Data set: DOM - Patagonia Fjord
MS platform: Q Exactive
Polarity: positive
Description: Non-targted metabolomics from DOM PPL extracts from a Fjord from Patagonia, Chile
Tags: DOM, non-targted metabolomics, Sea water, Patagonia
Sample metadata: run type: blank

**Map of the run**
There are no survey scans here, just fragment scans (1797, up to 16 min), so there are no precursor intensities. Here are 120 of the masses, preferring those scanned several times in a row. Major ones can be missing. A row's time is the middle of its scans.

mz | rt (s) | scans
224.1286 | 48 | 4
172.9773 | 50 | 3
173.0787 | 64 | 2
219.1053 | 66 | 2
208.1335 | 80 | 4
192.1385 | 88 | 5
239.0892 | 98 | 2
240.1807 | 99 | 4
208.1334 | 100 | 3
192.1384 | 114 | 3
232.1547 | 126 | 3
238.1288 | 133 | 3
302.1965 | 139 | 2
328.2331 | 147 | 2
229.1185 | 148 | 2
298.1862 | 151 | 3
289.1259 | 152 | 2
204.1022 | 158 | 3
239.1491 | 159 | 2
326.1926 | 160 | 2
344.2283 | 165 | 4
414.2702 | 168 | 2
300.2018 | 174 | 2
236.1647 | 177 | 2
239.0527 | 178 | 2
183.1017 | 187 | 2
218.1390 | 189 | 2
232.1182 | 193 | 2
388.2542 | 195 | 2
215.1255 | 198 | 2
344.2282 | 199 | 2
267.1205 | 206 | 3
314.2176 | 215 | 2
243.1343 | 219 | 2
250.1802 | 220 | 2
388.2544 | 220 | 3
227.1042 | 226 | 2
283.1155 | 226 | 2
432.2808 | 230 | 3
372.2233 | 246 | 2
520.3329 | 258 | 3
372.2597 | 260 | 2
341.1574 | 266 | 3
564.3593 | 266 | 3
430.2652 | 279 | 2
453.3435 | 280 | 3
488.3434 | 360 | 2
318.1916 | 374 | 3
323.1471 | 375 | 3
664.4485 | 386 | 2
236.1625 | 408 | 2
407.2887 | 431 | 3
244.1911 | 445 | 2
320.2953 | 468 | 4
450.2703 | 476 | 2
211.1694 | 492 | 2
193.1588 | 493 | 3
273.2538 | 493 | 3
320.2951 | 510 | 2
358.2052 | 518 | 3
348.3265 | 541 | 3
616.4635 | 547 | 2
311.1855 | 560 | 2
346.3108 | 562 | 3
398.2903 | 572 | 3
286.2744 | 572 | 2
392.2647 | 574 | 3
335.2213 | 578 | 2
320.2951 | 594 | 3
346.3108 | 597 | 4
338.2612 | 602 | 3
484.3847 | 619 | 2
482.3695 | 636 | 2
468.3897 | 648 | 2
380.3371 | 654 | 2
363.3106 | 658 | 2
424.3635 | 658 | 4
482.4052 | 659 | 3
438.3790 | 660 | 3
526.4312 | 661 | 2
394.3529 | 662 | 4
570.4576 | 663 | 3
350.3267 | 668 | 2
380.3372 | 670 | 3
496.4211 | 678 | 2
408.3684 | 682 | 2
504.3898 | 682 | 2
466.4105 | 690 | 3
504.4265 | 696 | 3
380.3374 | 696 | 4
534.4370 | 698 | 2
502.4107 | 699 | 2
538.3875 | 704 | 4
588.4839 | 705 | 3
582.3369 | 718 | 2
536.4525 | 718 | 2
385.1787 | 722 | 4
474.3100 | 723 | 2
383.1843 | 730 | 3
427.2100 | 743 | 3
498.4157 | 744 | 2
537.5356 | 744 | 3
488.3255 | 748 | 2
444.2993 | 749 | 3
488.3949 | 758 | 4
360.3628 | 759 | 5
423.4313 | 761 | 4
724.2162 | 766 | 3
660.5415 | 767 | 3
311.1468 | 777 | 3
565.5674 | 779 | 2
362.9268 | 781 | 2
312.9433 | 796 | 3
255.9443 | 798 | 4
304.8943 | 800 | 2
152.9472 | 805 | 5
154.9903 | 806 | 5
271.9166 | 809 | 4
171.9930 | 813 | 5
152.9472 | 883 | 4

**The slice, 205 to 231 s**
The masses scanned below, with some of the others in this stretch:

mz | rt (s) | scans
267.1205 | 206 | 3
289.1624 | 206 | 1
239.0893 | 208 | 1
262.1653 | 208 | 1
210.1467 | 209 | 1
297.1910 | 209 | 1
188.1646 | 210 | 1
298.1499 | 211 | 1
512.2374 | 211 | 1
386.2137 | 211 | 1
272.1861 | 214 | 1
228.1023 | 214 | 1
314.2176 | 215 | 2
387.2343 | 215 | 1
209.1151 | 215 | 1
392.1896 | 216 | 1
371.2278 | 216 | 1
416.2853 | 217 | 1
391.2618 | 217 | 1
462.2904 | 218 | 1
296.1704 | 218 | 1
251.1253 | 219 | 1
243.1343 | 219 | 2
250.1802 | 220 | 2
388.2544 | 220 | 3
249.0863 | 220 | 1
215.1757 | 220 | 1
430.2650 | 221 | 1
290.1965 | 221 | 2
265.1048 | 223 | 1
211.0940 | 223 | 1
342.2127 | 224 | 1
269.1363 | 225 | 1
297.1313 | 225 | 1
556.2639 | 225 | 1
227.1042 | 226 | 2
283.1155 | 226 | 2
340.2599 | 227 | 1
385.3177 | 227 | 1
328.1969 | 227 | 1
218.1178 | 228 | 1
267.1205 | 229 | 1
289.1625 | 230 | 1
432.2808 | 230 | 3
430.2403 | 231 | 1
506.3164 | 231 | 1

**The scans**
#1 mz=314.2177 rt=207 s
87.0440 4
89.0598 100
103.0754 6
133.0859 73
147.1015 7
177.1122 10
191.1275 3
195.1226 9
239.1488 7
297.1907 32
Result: Likely formula C13H28O7 ([M+NH4]+, ion C13H32NO7+). Estimated probability 1.00. Likely class: Organooxygen compounds.
Peak formulas, by exact mass:
m/z 297.1907 C13H29O7+
m/z 239.1488 C10H23O6+
m/z 195.1226 C8H19O5+
m/z 147.1015 C7H15O3+
m/z 133.0859 C6H13O3+
m/z 103.0754 C5H11O2+
m/z 89.0598 C4H9O2+
m/z 87.0440 C4H7O2+

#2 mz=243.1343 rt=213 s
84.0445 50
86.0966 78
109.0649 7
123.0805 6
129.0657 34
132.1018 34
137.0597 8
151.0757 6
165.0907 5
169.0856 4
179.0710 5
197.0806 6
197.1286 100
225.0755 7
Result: Likely formula C11H18N2O4 ([M+H]+, ion C11H19N2O4+). Estimated probability 0.80.
Peak formulas, by exact mass:
m/z 197.1286 C10H17N2O2+
m/z 197.0806 C10H13O4+
m/z 179.0710 C10H11O3+
m/z 169.0856 C9H13O3+
m/z 165.0907 C10H13O2+
m/z 151.0757 C9H11O2+
m/z 137.0597 C8H9O2+
m/z 132.1018 C6H14NO2+
m/z 129.0657 C5H9N2O2+
m/z 123.0805 C8H11O+
m/z 109.0649 C7H9O+
m/z 86.0966 C5H12N+
m/z 84.0445 C4H6NO+
Possible structures for C11H18N2O4 [M+H]+ (probability):
3-(5-butan-2-yl-3,6-dioxopiperazin-2-yl)propanoic acid, CCC(C)C1NC(=O)C(CCC(=O)O)NC1=O (7%)
PyroglutamylIsoleucine, CCC(C)C(NC(=O)C1CCC(=O)N1)C(=O)O (6%)
Pyroglutamylleucine, CC(C)CC(NC(=O)C1CCC(=O)N1)C(=O)O (5%)
something else (82%)

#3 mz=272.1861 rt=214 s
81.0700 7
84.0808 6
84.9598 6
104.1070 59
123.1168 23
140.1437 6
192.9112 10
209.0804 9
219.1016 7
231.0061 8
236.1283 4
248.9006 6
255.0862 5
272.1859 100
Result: Likely formula C14H25NO4 ([M+H]+, ion C14H26NO4+). Estimated probability 0.77.
Peak formulas, by exact mass:
m/z 272.1859 C14H26NO4+ precursor
m/z 140.1437 C9H18N+
m/z 123.1168 C9H15+
m/z 104.1070 C5H14NO+
m/z 84.0808 C5H10N+
m/z 81.0700 C6H9+

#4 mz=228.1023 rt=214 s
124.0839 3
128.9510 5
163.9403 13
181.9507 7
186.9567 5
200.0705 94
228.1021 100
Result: Likely formula C14H13NO2 ([M+H]+, ion C14H14NO2+). Estimated probability 0.81.
Peak formulas, by exact mass:
m/z 228.1021 C14H14NO2+ precursor
m/z 200.0705 C12H10NO2+

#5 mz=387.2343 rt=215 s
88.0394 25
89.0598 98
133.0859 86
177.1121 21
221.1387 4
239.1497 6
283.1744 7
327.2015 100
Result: Likely formula C15H31NO9 ([M+NH4]+, ion C15H35N2O9+). Estimated probability 0.82.
Peak formulas, by exact mass:
m/z 327.2015 C14H31O8+
m/z 283.1744 C12H27O7+
m/z 239.1497 C10H23O6+
m/z 177.1121 C8H17O4+
m/z 133.0859 C6H13O3+
m/z 89.0598 C4H9O2+
m/z 88.0394 C3H6NO2+
Possible structures for C15H31NO9 [M+NH4]+ (probability):
NC(=O)OCCOCCOCCOCCOCCOCCOCCO (in silico) (20%)
something else (80%)

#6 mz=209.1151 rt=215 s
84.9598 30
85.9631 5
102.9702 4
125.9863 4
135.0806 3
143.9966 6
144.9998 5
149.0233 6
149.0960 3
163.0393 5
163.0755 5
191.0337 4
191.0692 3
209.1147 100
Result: Tentative composition C10H18NaO3+. May be an in-source fragment.

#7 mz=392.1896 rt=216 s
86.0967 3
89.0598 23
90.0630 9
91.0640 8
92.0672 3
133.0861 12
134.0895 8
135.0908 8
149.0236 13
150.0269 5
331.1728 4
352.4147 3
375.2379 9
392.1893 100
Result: Appears at about the same time as scan 5, and together they fit one molecule, C15H31NO9, as [M+NH4]+ there and [M+Na]+ here. That would make the ion C15H31NNaO9+.

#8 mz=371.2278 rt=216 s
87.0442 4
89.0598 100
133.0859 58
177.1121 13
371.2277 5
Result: The ion is C16H35O9+. Estimated probability 0.99.
Peak formulas, by exact mass:
m/z 371.2277 C16H35O9+ precursor
m/z 177.1121 C8H17O4+
m/z 133.0859 C6H13O3+
m/z 89.0598 C4H9O2+
m/z 87.0442 C4H7O2+

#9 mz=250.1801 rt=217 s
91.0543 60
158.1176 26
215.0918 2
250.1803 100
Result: Likely formula C15H24NO2 ([M]+, ion C15H24NO2+). Estimated probability 0.91.
Peak formulas, by exact mass:
m/z 250.1803 C15H24NO2+ precursor
m/z 158.1176 C8H16NO2+
m/z 91.0543 C7H7+
Possible structures (probability):
C[N+](C)(CCCCCC(=O)O)Cc1ccccc1 as [M]+ (in silico) (21%)
8-(benzylamino)octanoic acid, O=C(O)CCCCCCCNCc1ccccc1 as [M+H]+ (3%)
something else (76%)

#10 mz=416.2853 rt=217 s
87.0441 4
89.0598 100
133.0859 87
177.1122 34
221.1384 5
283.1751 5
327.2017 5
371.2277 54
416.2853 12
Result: Likely formula C18H38O9 ([M+NH4]+, ion C18H42NO9+). Estimated probability 0.84.
Peak formulas, by exact mass:
m/z 416.2853 C18H42NO9+ precursor
m/z 371.2277 C16H35O9+
m/z 327.2017 C14H31O8+
m/z 283.1751 C12H27O7+
m/z 221.1384 C10H21O5+
m/z 177.1122 C8H17O4+
m/z 133.0859 C6H13O3+
m/z 89.0598 C4H9O2+
Possible structures for C18H38O9 [M+NH4]+ (probability):
3,6,9,12,15,18,21,24-octaoxahexacosan-1-ol, CCOCCOCCOCCOCCOCCOCCOCCOCCO (41%)
something else (59%)

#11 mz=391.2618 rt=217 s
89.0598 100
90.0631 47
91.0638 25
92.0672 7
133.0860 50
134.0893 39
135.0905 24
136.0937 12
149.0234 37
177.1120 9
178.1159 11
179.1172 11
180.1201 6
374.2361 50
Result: Neutral losses: NH3 to 374.2361. Tentative formulas, best first: C19H39N2O4S+ 0.70. The first would be C19H38N2O4S as [M+H]+. If C19H39N2O4S+: fragment formulas: 374.2361 C19H36NO4S+, 179.1172 C10H15N2O+, 149.0234 C8H5O3+.

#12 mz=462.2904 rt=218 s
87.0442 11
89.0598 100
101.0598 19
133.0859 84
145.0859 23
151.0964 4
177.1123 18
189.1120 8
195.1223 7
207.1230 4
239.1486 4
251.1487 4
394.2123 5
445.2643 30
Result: Likely formula C19H40O11 ([M+NH4]+, ion C19H44NO11+). Estimated probability 0.95.
Peak formulas, by exact mass:
m/z 445.2643 C19H41O11+
m/z 239.1486 C10H23O6+
m/z 195.1223 C8H19O5+
m/z 189.1120 C9H17O4+
m/z 177.1123 C8H17O4+
m/z 145.0859 C7H13O3+
m/z 133.0859 C6H13O3+
m/z 101.0598 C5H9O2+
m/z 89.0598 C4H9O2+
m/z 87.0442 C4H7O2+
Possible structures for C19H40O11 [M+NH4]+ (probability):
OCCOCCOCCOCCOCCOCCOCCOCCOCC(O)CO (in silico) (8%)
OCCOCCOCCOCCOCCOCCOCCOCCOCCOCO (3%)
something else (89%)

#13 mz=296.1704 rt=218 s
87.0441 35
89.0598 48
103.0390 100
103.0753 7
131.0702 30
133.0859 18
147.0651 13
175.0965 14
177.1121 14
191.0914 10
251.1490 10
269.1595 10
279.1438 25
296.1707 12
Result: Tentatively 1,4,7,10,13,16-hexaoxacyclooctadecan-2-one, O=C1COCCOCCOCCOCCOCCO1 (C12H22O7, [M+NH4]+). Estimated probability 0.66.
Peak formulas, by exact mass:
m/z 296.1707 C12H26NO7+ precursor
m/z 279.1438 C12H23O7+
m/z 269.1595 C11H25O7+
m/z 251.1490 C11H23O6+
m/z 191.0914 C8H15O5+
m/z 177.1121 C8H17O4+
m/z 175.0965 C8H15O4+
m/z 147.0651 C6H11O4+
m/z 133.0859 C6H13O3+
m/z 131.0702 C6H11O3+
m/z 103.0753 C5H11O2+
m/z 103.0390 C4H7O3+
m/z 89.0598 C4H9O2+
m/z 87.0441 C4H7O2+
Possible structures for C12H22O7 [M+NH4]+ (probability):
1,4,7,10,13,16-hexaoxacyclooctadecan-2-one, O=C1COCCOCCOCCOCCOCCO1 (66%)
something else (34%)

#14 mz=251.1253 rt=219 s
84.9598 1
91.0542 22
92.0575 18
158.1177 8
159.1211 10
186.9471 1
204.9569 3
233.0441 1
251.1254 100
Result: The ion is C12H20NaO4+. Another ion of the same compound would help confirm this.

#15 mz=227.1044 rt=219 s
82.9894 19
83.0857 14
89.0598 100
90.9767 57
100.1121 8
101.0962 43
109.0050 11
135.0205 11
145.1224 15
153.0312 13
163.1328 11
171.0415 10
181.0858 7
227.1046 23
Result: Tentative composition C8H20O5P+. Estimated probability 0.58.
Peak formulas, by exact mass:
m/z 227.1046 C8H20O5P+ precursor
m/z 171.0415 C4H12O5P+
m/z 153.0312 C4H10O4P+
m/z 145.1224 C8H17O2+
m/z 109.0050 C2H6O3P+
m/z 101.0962 C6H13O+
m/z 89.0598 C4H9O2+
m/z 83.0857 C6H11+
m/z 82.9894 H4O3P+
Possible structures for C8H19O5P [M+H]+ (probability):
2-(2-butoxyethoxy)ethyl dihydrogen phosphite, CCCCOCCOCCOP(O)O (20%)
something else (80%)

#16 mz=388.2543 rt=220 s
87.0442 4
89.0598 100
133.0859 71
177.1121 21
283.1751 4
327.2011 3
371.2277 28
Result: C16H34O9, seen as [M+NH4]+; assigned to Octaethylene glycol, OCCOCCOCCOCCOCCOCCOCCOCCO. Estimated probability 0.91.
Peak formulas, by exact mass:
m/z 371.2277 C16H35O9+
m/z 177.1121 C8H17O4+ from *CCOCCOCCOCCO
m/z 133.0859 C6H13O3+ from *CCOCCOCCO
m/z 89.0598 C4H9O2+ from *CCOCCO
Possible structures for C16H34O9 [M+NH4]+ (probability):
Octaethylene glycol, OCCOCCOCCOCCOCCOCCOCCOCCO (91%)
something else (9%)

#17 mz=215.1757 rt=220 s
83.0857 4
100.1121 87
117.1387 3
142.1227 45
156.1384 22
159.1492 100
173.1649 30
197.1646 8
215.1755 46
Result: The ion is C11H23N2O2+. Estimated probability 1.00.
Peak formulas, by exact mass:
m/z 215.1755 C11H23N2O2+ precursor
m/z 197.1646 C11H21N2O+
m/z 173.1649 C9H21N2O+
m/z 159.1492 C8H19N2O+
m/z 156.1384 C9H18NO+
m/z 142.1227 C8H16NO+
m/z 100.1121 C6H14N+
m/z 83.0857 C6H11+

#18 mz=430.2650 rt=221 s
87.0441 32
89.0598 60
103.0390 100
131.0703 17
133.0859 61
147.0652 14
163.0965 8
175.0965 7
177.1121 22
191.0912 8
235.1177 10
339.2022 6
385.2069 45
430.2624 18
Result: Likely formula C18H36O10 ([M+NH4]+, ion C18H40NO10+). Estimated probability 0.94.
Peak formulas, by exact mass:
m/z 430.2624 C18H40NO10+ precursor
m/z 385.2069 C16H33O10+
m/z 339.2022 C15H31O8+
m/z 235.1177 C10H19O6+
m/z 191.0912 C8H15O5+
m/z 177.1121 C8H17O4+
m/z 175.0965 C8H15O4+
m/z 163.0965 C7H15O4+
m/z 147.0652 C6H11O4+
m/z 133.0859 C6H13O3+
m/z 131.0703 C6H11O3+
m/z 103.0390 C4H7O3+
m/z 89.0598 C4H9O2+
m/z 87.0441 C4H7O2+
Possible structures for C18H36O10 [M+NH4]+ (probability):
CCOC(=O)COCCOCCOCCOCCOCCOCCOCCO (35%)
COC(=O)CCOCCOCCOCCOCCOCCOCCOCCO (13%)
something else (52%)

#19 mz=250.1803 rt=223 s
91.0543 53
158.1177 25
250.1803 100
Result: Likely formula C15H24NO2 ([M]+, ion C15H24NO2+). Estimated probability 0.91.
Peak formulas, by exact mass:
m/z 250.1803 C15H24NO2+ precursor
m/z 158.1177 C8H16NO2+
m/z 91.0543 C7H7+
Possible structures (probability):
C[N+](C)(CCCCCC(=O)O)Cc1ccccc1 as [M]+ (in silico) (21%)
8-(benzylamino)octanoic acid, O=C(O)CCCCCCCNCc1ccccc1 as [M+H]+ (3%)
something else (76%)

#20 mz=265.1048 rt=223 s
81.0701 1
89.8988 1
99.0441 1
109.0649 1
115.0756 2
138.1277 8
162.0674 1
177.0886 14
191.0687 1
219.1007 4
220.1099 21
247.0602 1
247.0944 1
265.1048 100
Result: Tentative composition C12H18NaO5+.

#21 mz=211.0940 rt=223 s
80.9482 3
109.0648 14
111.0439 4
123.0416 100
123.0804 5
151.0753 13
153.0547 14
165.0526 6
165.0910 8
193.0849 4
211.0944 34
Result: Likely formula C9H16O4 ([M+Na]+, ion C9H16NaO4+). Estimated probability 0.72.
Peak formulas, by exact mass:
m/z 211.0944 C9H16NaO4+ precursor
m/z 165.0526 C7H10NaO3+
m/z 151.0753 C9H11O2+
m/z 123.0804 C8H11O+
m/z 123.0416 C5H8NaO2+
m/z 109.0648 C7H9O+

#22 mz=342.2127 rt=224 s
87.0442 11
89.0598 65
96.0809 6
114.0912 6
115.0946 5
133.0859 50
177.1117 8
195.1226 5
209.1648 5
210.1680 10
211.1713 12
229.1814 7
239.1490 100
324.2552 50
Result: Likely formula C14H28O8 ([M+NH4]+, ion C14H32NO8+). Estimated probability 0.81.
Peak formulas, by exact mass:
m/z 239.1490 C10H23O6+
m/z 195.1226 C8H19O5+
m/z 177.1117 C8H17O4+
m/z 133.0859 C6H13O3+
m/z 89.0598 C4H9O2+
m/z 87.0442 C4H7O2+
Possible structures for C14H28O8 [M+NH4]+ (probability):
COC(=O)CCOCCOCCOCCOCCOCCO (5%)
CC(C)(OCCOCCOCCOCCOCCO)C(=O)O (in silico) (4%)
formylmethyl hexaethylene glycol, O=CCOCCOCCOCCOCCOCCOCCO (3%)
something else (88%)

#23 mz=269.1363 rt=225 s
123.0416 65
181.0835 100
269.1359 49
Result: Tentative composition C12H22NaO5+. Estimated probability 0.67.
Peak formulas, by exact mass:
m/z 269.1359 C12H22NaO5+ precursor
m/z 181.0835 C8H14NaO3+
m/z 123.0416 C5H8NaO2+

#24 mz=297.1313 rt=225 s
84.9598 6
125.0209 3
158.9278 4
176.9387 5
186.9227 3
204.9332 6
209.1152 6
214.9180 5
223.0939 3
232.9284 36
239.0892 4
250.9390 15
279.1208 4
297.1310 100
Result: Tentative composition C13H22NaO6+. Another ion of the same compound would help confirm this.

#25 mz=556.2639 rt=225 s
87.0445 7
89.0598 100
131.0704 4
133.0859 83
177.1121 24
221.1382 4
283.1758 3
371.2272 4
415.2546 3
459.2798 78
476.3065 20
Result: Tentatively O=S(=O)(O)OCCOCCOCCOCCOCCOCCOCCOCCOCCOCCO (C20H42O14S, [M+NH4]+). Estimated probability 0.65.
Peak formulas, by exact mass:
m/z 459.2798 C20H43O11+
m/z 371.2272 C16H35O9+
m/z 177.1121 C8H17O4+
m/z 133.0859 C6H13O3+
m/z 89.0598 C4H9O2+
m/z 87.0445 C4H7O2+
Possible structures for C20H42O14S [M+NH4]+ (probability):
O=S(=O)(O)OCCOCCOCCOCCOCCOCCOCCOCCOCCOCCO (65%)
something else (35%)

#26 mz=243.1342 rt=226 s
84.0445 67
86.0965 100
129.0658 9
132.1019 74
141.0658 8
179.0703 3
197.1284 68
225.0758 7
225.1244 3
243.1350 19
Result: Likely formula C11H18N2O4 ([M+H]+, ion C11H19N2O4+). Estimated probability 0.82. Likely class: Carboxylic acids and derivatives.
Peak formulas, by exact mass:
m/z 243.1350 C11H19N2O4+ precursor
m/z 197.1284 C10H17N2O2+
m/z 141.0658 C6H9N2O2+
m/z 132.1019 C6H14NO2+
m/z 129.0658 C5H9N2O2+
m/z 86.0965 C5H12N+
m/z 84.0445 C4H6NO+
Possible structures for C11H18N2O4 [M+H]+ (probability):
3-(5-butan-2-yl-3,6-dioxopiperazin-2-yl)propanoic acid, CCC(C)C1NC(=O)C(CCC(=O)O)NC1=O (7%)
PyroglutamylIsoleucine, CCC(C)C(NC(=O)C1CCC(=O)N1)C(=O)O (6%)
Pyroglutamylleucine, CC(C)CC(NC(=O)C1CCC(=O)N1)C(=O)O (5%)
something else (82%)

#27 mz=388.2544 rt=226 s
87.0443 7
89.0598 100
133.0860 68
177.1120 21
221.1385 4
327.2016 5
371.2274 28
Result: C16H34O9, seen as [M+NH4]+; assigned to Octaethylene glycol, OCCOCCOCCOCCOCCOCCOCCOCCO. Estimated probability 0.91.
Peak formulas, by exact mass:
m/z 371.2274 C16H35O9+
m/z 327.2016 C14H31O8+ from *OCCOCCOCCOCCOCCOCCOCCO
m/z 177.1120 C8H17O4+ from *CCOCCOCCOCCO
m/z 133.0860 C6H13O3+ from *CCOCCOCCO
m/z 89.0598 C4H9O2+ from *CCOCCO
m/z 87.0443 C4H7O2+
Possible structures for C16H34O9 [M+NH4]+ (probability):
Octaethylene glycol, OCCOCCOCCOCCOCCOCCOCCOCCO (91%)
something else (9%)

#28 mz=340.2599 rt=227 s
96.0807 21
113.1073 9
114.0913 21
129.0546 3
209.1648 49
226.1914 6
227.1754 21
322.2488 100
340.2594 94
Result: The ion is C18H34N3O3+. Estimated probability 0.99.
Peak formulas, by exact mass:
m/z 340.2594 C18H34N3O3+ precursor
m/z 322.2488 C18H32N3O2+
m/z 227.1754 C12H23N2O2+
m/z 226.1914 C12H24N3O+
m/z 209.1648 C12H21N2O+
m/z 114.0913 C6H12NO+
m/z 113.1073 C6H13N2+
m/z 96.0807 C6H10N+

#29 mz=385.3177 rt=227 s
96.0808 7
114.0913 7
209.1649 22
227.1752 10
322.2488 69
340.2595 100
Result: Neutral losses: C2H7N to 340.2595. Tentative formulas, best first: C20H41N4O3+ 0.79. The first would be C20H40N4O3 as [M+H]+. If C20H41N4O3+: assigned product ions: 340.2595 C18H34N3O3+, 322.2488 C18H32N3O2+, 227.1752 C12H23N2O2+, 209.1649 C12H21N2O+, 114.0913 C6H12NO+, 96.0808 C6H10N+.

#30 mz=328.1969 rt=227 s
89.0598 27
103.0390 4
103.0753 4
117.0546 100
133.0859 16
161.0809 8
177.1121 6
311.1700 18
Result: [M+NH4]+ of C13H26O8, probably COC(=O)COCCOCCOCCOCCOCCO. Estimated probability 0.73. Likely class: Carboxylic acids and derivatives.
Peak formulas, by exact mass:
m/z 311.1700 C13H27O8+
m/z 177.1121 C8H17O4+ from *CCOCCOCCOCCO
m/z 161.0809 C7H13O4+
m/z 133.0859 C6H13O3+ from *CCOCCOCCO
m/z 117.0546 C5H9O3+
m/z 89.0598 C4H9O2+ from *CCOCCO
Possible structures for C13H26O8 [M+NH4]+ (probability):
COC(=O)COCCOCCOCCOCCOCCO (73%)
something else (27%)

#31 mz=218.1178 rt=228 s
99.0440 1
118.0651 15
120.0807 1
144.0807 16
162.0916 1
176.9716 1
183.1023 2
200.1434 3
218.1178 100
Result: Likely formula C13H15NO2 ([M+H]+, ion C13H16NO2+). Estimated probability 0.80.
Peak formulas, by exact mass:
m/z 218.1178 C13H16NO2+ precursor
m/z 162.0916 C10H12NO+
m/z 144.0807 C10H10N+
m/z 118.0651 C8H8N+
m/z 99.0440 C5H7O2+

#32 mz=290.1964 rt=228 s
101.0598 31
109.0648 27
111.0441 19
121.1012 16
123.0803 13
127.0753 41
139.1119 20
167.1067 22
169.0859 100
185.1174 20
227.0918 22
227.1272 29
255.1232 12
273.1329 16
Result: Tentative composition C14H28NO5+. Estimated probability 0.55.
Peak formulas, by exact mass:
m/z 227.1272 C12H19O4+
m/z 185.1174 C10H17O3+
m/z 139.1119 C9H15O+
m/z 127.0753 C7H11O2+
m/z 123.0803 C8H11O+
m/z 121.1012 C9H13+
m/z 111.0441 C6H7O2+
m/z 109.0648 C7H9O+
m/z 101.0598 C5H9O2+

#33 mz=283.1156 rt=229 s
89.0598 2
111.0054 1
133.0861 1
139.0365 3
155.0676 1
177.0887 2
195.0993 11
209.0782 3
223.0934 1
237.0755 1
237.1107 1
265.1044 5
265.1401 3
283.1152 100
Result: Likely formula C12H20O6 ([M+Na]+, ion C12H20NaO6+). Estimated probability 0.87.
Peak formulas, by exact mass:
m/z 283.1152 C12H20NaO6+ precursor
m/z 265.1044 C12H18NaO5+
m/z 237.1107 C11H18NaO4+
m/z 223.0934 C10H16NaO4+
m/z 209.0782 C9H14NaO4+
m/z 195.0993 C9H16NaO3+
m/z 177.0887 C9H14NaO2+
m/z 155.0676 C6H12NaO3+
m/z 139.0365 C5H8NaO3+
m/z 133.0861 C6H13O3+
m/z 111.0054 C3H4NaO3+
m/z 89.0598 C4H9O2+

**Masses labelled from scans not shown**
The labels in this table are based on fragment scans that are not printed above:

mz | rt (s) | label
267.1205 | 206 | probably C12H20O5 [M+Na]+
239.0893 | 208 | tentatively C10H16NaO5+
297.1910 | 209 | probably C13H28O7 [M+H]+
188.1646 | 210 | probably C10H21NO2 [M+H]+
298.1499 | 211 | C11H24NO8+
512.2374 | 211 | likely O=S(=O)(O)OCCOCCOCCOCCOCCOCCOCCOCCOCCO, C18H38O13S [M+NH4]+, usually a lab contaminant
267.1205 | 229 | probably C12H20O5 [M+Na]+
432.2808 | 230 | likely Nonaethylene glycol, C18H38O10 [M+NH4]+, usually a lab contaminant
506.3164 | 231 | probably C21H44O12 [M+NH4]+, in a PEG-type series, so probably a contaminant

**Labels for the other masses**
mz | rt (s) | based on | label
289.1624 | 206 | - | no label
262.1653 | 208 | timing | probably [M+NH4]+ of the molecule that gives 267.1205 (C12H20O5)
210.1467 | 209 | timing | probably [M+Na]+ of the molecule that gives 188.1646 (C10H21NO2)
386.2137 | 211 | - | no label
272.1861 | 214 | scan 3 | probably C14H25NO4 [M+H]+
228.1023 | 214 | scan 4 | probably C14H13NO2 [M+H]+
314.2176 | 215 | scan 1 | probably C13H28O7 [M+NH4]+, in a PEG-type series, so probably a contaminant
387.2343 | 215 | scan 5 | probably C15H31NO9 [M+NH4]+
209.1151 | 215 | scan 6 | tentatively C10H18NaO3+
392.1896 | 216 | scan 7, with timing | probably [M+Na]+ of the molecule that gives 387.2343 (C15H31NO9)
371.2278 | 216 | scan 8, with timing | probably [M+H]+ of the molecule that gives 388.2544 (Octaethylene glycol), usually a lab contaminant
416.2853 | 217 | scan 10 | probably C18H38O9 [M+NH4]+, in a PEG-type series, so probably a contaminant
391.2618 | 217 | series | likely an ethoxylated polymer, in a series with steps of C2H4O
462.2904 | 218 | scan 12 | probably C19H40O11 [M+NH4]+, in a PEG-type series, so probably a contaminant
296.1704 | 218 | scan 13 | tentatively 1,4,7,10,13,16-hexaoxacyclooctadecan-2-one, C12H22O7 [M+NH4]+, usually a lab contaminant
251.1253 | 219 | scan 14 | probably C12H20NaO4+
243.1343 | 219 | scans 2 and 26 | probably C11H18N2O4 [M+H]+
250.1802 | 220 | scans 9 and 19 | probably C15H24NO2 [M]+
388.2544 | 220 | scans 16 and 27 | Octaethylene glycol, C16H34O9 [M+NH4]+, usually a lab contaminant
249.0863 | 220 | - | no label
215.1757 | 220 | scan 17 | C11H23N2O2+
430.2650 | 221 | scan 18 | probably C18H36O10 [M+NH4]+, in a PEG-type series, so probably a contaminant
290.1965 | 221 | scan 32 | tentatively C14H28NO5+
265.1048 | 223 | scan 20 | tentatively C12H18NaO5+
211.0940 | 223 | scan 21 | probably C9H16O4 [M+Na]+
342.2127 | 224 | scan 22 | probably C14H28O8 [M+NH4]+, in a PEG-type series, so probably a contaminant
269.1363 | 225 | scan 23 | tentatively C12H22NaO5+
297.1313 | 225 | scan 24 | tentatively C13H22NaO6+
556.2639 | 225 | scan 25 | tentatively O=S(=O)(O)OCCOCCOCCOCCOCCOCCOCCOCCOCCOCCO, C20H42O14S [M+NH4]+, usually a lab contaminant
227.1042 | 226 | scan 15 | tentatively C8H20O5P+
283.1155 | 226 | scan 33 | probably C12H20O6 [M+Na]+
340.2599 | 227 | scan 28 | C18H34N3O3+
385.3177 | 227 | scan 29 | no label
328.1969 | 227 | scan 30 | likely COC(=O)COCCOCCOCCOCCOCCO, C13H26O8 [M+NH4]+, usually a lab contaminant
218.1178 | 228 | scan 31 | probably C13H15NO2 [M+H]+
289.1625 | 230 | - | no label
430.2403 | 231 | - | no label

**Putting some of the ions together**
- At 206 s, 2 masses probably come from one molecule, C12H20O5: 267.1205 [M+Na]+ and 262.1653 [M+NH4]+.
- At 210 s, 2 masses probably come from one molecule, C10H21NO2: 188.1646 [M+H]+ and 210.1467 [M+Na]+.
- At 215 s, 2 masses probably come from one molecule, C15H31NO9: 387.2343 [M+NH4]+ and 392.1896 [M+Na]+.
- At 220 s, 2 masses probably come from one molecule, Octaethylene glycol (C16H34O9), usually a lab contaminant: 388.2544 [M+NH4]+ and 371.2278 [M+H]+.